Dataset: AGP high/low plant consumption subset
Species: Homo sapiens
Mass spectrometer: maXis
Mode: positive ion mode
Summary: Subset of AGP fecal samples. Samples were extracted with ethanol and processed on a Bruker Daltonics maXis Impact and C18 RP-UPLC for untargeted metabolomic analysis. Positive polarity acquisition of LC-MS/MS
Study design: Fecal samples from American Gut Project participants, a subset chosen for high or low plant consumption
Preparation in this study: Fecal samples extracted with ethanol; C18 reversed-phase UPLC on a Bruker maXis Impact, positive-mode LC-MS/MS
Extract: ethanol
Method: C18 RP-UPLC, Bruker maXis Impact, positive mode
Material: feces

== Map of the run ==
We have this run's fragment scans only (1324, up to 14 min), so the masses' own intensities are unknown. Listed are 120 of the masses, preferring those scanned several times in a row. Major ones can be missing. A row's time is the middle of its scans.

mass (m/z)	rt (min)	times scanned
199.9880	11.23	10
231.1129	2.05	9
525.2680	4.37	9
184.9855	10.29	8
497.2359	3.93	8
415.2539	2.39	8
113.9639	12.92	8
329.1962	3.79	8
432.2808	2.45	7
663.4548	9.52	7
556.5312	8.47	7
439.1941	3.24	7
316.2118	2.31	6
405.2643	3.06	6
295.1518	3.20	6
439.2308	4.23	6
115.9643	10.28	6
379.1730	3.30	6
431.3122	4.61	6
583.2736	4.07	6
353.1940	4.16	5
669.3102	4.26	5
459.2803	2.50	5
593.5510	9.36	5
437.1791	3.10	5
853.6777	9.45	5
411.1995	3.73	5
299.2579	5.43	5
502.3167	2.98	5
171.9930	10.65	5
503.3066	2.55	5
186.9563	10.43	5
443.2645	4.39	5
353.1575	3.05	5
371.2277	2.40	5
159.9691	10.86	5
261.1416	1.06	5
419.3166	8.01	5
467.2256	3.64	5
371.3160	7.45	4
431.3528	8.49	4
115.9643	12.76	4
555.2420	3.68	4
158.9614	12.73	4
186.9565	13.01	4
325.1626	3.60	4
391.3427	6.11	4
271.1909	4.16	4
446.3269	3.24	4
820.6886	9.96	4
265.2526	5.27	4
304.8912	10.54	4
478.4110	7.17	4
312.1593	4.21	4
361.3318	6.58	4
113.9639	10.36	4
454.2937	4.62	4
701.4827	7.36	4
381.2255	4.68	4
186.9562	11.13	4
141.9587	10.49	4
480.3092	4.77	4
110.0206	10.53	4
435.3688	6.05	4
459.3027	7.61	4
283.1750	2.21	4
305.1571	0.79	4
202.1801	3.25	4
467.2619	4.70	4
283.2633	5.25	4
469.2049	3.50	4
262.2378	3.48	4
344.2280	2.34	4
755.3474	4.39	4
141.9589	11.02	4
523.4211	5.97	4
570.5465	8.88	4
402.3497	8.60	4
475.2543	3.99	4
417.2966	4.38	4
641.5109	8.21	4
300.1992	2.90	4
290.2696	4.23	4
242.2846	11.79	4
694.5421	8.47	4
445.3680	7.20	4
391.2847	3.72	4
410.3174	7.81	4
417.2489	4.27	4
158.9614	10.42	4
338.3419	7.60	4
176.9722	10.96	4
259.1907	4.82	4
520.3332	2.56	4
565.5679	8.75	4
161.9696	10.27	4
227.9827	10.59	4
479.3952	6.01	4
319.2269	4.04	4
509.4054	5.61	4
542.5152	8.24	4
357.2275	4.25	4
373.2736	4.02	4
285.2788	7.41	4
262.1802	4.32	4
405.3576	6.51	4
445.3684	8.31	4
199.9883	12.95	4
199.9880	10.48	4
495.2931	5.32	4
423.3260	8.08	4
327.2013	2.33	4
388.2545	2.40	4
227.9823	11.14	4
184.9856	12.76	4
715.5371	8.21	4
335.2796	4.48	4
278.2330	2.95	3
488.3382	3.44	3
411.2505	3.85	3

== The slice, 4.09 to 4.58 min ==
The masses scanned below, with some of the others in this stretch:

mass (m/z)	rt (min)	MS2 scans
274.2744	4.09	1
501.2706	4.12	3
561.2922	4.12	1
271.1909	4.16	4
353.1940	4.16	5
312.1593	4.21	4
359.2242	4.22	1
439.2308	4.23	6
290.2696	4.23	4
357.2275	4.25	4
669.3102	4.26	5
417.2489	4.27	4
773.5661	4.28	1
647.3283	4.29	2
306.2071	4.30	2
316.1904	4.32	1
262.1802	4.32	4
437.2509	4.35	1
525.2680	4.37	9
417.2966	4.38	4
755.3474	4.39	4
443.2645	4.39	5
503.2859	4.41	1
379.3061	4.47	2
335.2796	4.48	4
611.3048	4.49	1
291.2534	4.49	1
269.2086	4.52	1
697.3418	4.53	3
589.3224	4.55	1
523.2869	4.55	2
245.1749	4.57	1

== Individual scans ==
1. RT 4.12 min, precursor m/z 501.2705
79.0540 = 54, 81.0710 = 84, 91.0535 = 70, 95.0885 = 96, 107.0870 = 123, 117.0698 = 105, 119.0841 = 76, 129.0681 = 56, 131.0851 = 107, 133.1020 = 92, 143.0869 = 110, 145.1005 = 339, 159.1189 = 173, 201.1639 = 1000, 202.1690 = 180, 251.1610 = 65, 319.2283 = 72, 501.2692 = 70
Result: By mass alone: 133.1020 C10H13+, 117.0698 C9H9+, 79.0540 C6H7+. No formula scored well. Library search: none.

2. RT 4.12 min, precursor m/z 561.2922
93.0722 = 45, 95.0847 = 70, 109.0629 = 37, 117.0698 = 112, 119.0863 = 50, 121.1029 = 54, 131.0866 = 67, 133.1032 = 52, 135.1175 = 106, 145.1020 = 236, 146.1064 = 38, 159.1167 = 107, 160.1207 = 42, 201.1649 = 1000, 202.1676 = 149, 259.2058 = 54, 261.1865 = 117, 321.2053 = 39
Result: By mass alone: 159.1167 C12H15+, 145.1020 C11H13+, 135.1175 C10H15+, 117.0698 C9H9+. No formula scored well. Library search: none.

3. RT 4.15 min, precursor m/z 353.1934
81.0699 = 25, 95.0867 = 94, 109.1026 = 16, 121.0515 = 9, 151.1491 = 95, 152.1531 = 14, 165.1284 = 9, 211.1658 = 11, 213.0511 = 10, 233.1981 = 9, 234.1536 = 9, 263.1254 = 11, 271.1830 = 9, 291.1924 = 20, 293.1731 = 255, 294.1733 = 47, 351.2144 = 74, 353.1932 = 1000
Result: Losses from the precursor: C2H4O2 to 293.1731. Tentative composition C17H30NaO6+. This scan alone may not settle the call. Confidence 0.79.

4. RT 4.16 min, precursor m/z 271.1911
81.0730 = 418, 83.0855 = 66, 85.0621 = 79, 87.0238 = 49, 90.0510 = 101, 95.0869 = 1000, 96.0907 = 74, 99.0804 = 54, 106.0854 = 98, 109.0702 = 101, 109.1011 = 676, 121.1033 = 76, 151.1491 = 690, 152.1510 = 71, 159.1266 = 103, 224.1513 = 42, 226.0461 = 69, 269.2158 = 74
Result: Tentative composition C15H27O4+. This scan alone may not settle the call.

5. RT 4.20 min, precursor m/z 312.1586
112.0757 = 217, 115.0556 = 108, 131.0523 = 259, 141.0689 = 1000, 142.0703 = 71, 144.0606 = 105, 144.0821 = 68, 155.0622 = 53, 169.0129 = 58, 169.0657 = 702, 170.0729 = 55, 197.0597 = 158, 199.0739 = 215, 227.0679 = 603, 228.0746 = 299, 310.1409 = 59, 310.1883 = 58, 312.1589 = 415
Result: Composition C19H22NO3+; not identified further. This scan alone may not settle the call.

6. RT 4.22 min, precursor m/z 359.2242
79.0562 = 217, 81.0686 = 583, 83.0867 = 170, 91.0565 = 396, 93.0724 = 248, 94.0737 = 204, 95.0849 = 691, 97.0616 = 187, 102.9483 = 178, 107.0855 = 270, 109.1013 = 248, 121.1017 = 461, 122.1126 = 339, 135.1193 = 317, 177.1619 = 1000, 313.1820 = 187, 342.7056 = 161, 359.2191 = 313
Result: Losses from the precursor: C2H6O to 313.1820. Tentative composition C19H33O6+. The selected precursor is its M+2 isotope peak.

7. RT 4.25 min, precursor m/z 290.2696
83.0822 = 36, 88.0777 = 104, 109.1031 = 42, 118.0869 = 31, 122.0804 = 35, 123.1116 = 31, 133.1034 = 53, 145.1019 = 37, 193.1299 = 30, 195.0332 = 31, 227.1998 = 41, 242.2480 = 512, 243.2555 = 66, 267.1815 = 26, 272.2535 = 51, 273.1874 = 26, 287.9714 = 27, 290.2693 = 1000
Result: Tentative composition C16H36NO3+. This scan alone may not settle the call. Confidence 0.74.

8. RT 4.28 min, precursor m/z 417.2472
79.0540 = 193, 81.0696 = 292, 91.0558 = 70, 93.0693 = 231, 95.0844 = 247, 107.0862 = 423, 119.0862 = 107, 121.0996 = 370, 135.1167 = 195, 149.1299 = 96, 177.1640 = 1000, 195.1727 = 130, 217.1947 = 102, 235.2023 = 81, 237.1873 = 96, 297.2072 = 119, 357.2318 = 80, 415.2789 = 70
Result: Likely formula C21H36O8 ([M+H]+, ion C21H37O8+). Confidence 0.96.

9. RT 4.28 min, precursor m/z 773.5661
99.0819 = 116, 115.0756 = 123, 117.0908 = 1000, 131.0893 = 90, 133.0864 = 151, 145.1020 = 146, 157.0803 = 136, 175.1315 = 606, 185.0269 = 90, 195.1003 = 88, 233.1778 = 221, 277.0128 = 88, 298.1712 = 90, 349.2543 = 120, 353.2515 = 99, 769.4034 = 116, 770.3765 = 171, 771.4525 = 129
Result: By mass alone: 145.1020 C11H13+, 133.0864 C6H13O3+, 117.0908 C6H13O2+, 115.0756 C6H11O2+. Commonly read as 133.0864 (polyethylene glycol unit), though other structures fit. No formula scored well. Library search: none.

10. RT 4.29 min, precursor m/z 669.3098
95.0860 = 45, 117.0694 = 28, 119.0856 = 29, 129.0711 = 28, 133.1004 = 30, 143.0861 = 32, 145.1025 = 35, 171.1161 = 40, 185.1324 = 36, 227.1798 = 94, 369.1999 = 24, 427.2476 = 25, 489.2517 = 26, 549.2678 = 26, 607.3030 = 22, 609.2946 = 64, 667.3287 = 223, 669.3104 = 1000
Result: By mass alone: 143.0861 C11H11+, 119.0856 C9H11+, 95.0860 C7H11+. No formula scored well. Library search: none.

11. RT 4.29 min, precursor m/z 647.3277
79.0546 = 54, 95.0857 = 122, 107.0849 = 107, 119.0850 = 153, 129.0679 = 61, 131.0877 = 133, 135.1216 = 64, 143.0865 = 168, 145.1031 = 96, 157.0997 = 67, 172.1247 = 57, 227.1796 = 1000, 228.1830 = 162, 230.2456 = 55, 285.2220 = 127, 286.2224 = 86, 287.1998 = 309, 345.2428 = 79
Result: By mass alone: 95.0857 C7H11+, 79.0546 C6H7+. No formula scored well. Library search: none.

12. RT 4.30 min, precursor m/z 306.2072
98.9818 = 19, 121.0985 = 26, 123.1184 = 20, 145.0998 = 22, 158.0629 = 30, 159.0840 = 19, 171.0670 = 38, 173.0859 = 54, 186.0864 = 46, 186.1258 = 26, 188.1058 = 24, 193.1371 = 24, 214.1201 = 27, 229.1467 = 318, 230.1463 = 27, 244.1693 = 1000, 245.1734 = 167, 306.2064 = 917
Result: Ranked ion formulas (unconfirmed): C18H28NO3+ 0.32. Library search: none.

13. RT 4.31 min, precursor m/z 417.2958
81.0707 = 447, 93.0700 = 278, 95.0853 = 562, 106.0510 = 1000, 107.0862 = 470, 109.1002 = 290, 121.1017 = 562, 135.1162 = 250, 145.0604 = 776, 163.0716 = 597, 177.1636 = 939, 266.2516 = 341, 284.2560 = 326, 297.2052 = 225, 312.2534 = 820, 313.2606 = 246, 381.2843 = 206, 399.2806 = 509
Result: Likely formula C21H40N2O6 ([M+H]+, ion C21H41N2O6+). Confidence 0.92. Class: Carboxylic acids and derivatives.
Ranked candidates for C21H40N2O6 [M+H]+: CCCCCCCCCCCCCC(O)CC(=O)NCC(=O)NC(CO)C(=O)O (in silico) (0.11); CC(C)CCCCCCCCCCC(O)CC(=O)NCC(=O)NC(CO)C(=O)O (in silico) (0.05); not listed (0.84)

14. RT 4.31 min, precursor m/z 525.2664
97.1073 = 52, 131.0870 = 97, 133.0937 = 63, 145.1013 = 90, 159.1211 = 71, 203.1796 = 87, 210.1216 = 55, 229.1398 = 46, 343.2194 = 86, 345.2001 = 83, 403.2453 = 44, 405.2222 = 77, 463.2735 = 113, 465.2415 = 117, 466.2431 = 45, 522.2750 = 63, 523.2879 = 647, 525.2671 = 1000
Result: Tentative composition C25H42NaO10+. Another ion of the same compound would help confirm this.

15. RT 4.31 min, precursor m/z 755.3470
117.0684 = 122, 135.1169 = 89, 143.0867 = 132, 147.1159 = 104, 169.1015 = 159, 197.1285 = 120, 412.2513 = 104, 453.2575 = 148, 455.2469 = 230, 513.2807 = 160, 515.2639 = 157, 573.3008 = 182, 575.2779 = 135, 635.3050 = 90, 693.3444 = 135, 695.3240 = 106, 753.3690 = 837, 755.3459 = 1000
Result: By mass alone: 169.1015 C13H13+, 135.1169 C10H15+. No formula scored well. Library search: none.

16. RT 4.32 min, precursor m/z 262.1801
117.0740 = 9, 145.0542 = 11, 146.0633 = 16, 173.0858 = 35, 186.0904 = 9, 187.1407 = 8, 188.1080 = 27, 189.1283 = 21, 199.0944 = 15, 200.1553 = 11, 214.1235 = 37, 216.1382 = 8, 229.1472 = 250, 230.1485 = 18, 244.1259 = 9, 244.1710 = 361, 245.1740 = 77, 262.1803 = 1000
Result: Likely formula C16H23NO2 ([M+H]+, ion C16H24NO2+). Confidence 0.92.

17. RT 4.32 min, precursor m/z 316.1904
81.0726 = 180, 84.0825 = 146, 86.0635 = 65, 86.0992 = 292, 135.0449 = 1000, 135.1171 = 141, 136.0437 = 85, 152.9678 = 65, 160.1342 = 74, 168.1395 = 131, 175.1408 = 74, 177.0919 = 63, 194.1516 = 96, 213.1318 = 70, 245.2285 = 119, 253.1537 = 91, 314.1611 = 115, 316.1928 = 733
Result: Tentatively piperettine, O=C(CCCCC=Cc1ccc2c(c1)OCO2)N1CCCCC1 or a related isomer (C19H25NO3, [M+H]+). Confidence 0.58.
Ranked candidates for C19H25NO3 [M+H]+: piperettine, O=C(CCCCC=Cc1ccc2c(c1)OCO2)N1CCCCC1 (0.20); not listed (0.80)

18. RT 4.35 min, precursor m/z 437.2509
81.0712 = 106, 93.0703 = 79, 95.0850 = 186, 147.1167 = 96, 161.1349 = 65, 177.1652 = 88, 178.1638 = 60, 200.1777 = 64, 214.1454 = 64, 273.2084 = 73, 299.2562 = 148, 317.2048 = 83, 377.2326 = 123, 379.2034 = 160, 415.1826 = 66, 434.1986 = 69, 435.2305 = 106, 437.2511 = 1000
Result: By mass alone: 147.1167 C11H15+, 93.0703 C7H9+. No formula scored well. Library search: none.

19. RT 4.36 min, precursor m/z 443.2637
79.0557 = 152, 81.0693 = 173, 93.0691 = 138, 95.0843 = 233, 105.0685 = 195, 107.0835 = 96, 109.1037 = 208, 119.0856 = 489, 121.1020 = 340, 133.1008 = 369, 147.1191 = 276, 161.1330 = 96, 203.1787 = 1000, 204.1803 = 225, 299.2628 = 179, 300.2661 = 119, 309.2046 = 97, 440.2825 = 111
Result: Composition C23H39O8+; not identified further. This scan alone may not settle the call.

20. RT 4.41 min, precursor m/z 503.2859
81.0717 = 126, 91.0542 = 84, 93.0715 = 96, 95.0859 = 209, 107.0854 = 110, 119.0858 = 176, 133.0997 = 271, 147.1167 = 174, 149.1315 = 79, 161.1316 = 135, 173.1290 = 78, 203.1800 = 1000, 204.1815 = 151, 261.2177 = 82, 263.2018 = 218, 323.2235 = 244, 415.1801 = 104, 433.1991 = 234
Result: Losses from the precursor: C6H12O6 to 323.2235. By mass alone: 147.1167 C11H15+, 119.0858 C9H11+, 107.0854 C8H11+, 95.0859 C7H11+, 91.0542 C7H7+. No formula scored well. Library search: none.

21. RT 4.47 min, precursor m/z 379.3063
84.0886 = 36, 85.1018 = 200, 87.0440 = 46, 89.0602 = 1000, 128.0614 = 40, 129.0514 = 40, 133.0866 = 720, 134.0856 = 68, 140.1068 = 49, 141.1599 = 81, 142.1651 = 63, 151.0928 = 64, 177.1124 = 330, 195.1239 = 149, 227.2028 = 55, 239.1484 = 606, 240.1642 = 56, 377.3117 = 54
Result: Likely formula C20H42O6 ([M+H]+, ion C20H43O6+). Confidence 0.96. Class: Organooxygen compounds.

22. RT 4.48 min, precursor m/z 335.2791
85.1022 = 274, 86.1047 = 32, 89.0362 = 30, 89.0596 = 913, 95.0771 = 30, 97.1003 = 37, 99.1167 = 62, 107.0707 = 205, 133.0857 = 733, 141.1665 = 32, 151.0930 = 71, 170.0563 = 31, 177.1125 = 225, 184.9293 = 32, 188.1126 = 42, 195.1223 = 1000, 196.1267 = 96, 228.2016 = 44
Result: Tentatively 2-[2-[2-(2-decoxyethoxy)ethoxy]ethoxy]ethanol, CCCCCCCCCCOCCOCCOCCOCCO or a related isomer (C18H38O5, [M+H]+). Confidence 0.55. Class: Organooxygen compounds.

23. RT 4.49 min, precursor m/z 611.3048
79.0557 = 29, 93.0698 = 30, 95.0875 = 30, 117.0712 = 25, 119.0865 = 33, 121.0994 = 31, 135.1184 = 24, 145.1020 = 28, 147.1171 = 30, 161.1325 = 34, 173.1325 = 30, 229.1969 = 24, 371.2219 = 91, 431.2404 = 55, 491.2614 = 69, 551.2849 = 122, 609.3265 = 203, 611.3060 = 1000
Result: Losses from the precursor: C2H4O2 to 551.2849. By mass alone: 173.1325 C13H17+, 161.1325 C12H17+, 147.1171 C11H15+, 93.0698 C7H9+. No formula scored well. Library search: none.

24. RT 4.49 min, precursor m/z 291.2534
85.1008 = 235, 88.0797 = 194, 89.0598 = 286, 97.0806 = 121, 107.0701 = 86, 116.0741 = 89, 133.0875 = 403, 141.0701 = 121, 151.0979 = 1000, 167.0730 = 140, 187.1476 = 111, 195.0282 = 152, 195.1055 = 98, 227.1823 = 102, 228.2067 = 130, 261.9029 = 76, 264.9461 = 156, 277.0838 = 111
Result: Likely formula C16H34O4 ([M+H]+, ion C16H35O4+).

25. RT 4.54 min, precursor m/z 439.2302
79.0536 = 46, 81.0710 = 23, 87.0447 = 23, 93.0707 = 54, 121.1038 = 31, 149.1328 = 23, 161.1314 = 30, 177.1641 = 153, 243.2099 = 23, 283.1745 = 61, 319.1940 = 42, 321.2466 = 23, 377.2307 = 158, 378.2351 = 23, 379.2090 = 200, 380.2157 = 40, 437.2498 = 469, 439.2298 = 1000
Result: This mass peaks at the same time as that of scan 8, and together they fit one molecule, C21H36O8, as [M+H]+ there and [M+Na]+ here. That would make the ion C21H36NaO8+.

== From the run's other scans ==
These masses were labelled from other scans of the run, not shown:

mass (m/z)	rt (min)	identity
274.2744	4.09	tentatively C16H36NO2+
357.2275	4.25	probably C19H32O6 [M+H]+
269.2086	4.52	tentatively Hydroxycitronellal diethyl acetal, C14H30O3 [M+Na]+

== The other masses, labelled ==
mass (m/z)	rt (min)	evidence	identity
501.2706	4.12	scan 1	unknown
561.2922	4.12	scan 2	unknown
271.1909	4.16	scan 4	tentatively C15H27O4+
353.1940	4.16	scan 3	tentatively C17H30NaO6+
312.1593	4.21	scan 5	probably C19H22NO3+
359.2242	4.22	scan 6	perhaps an isotope peak of C19H33O6+
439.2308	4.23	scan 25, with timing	probably [M+Na]+ of the molecule that gives 417.2489 (C21H36O8)
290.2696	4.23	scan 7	tentatively C16H36NO3+
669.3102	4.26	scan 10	unknown
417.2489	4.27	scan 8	probably C21H36O8 [M+H]+
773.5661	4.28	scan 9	unknown
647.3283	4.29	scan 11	unknown
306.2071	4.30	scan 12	unknown
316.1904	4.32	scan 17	tentatively piperettine or an isomer, C19H25NO3 [M+H]+
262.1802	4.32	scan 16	probably C16H23NO2 [M+H]+
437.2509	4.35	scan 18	unknown
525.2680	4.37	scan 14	tentatively C25H42NaO10+
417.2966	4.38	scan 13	probably C21H40N2O6 [M+H]+
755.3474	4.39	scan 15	unknown
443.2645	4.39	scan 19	probably C23H39O8+
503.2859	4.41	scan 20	unknown
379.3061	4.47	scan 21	probably C20H42O6 [M+H]+
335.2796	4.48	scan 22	tentatively 2-[2-[2-(2-decoxyethoxy)ethoxy]ethoxy]ethanol or an isomer, C18H38O5 [M+H]+, usually a lab contaminant
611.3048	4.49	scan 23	unknown
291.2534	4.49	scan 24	probably C16H34O4 [M+H]+
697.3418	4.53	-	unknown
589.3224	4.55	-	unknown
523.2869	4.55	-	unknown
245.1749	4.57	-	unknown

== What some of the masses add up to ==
- At 4.27 min, 2 masses probably come from one molecule, C21H36O8: 417.2489 [M+H]+ and 439.2308 [M+Na]+.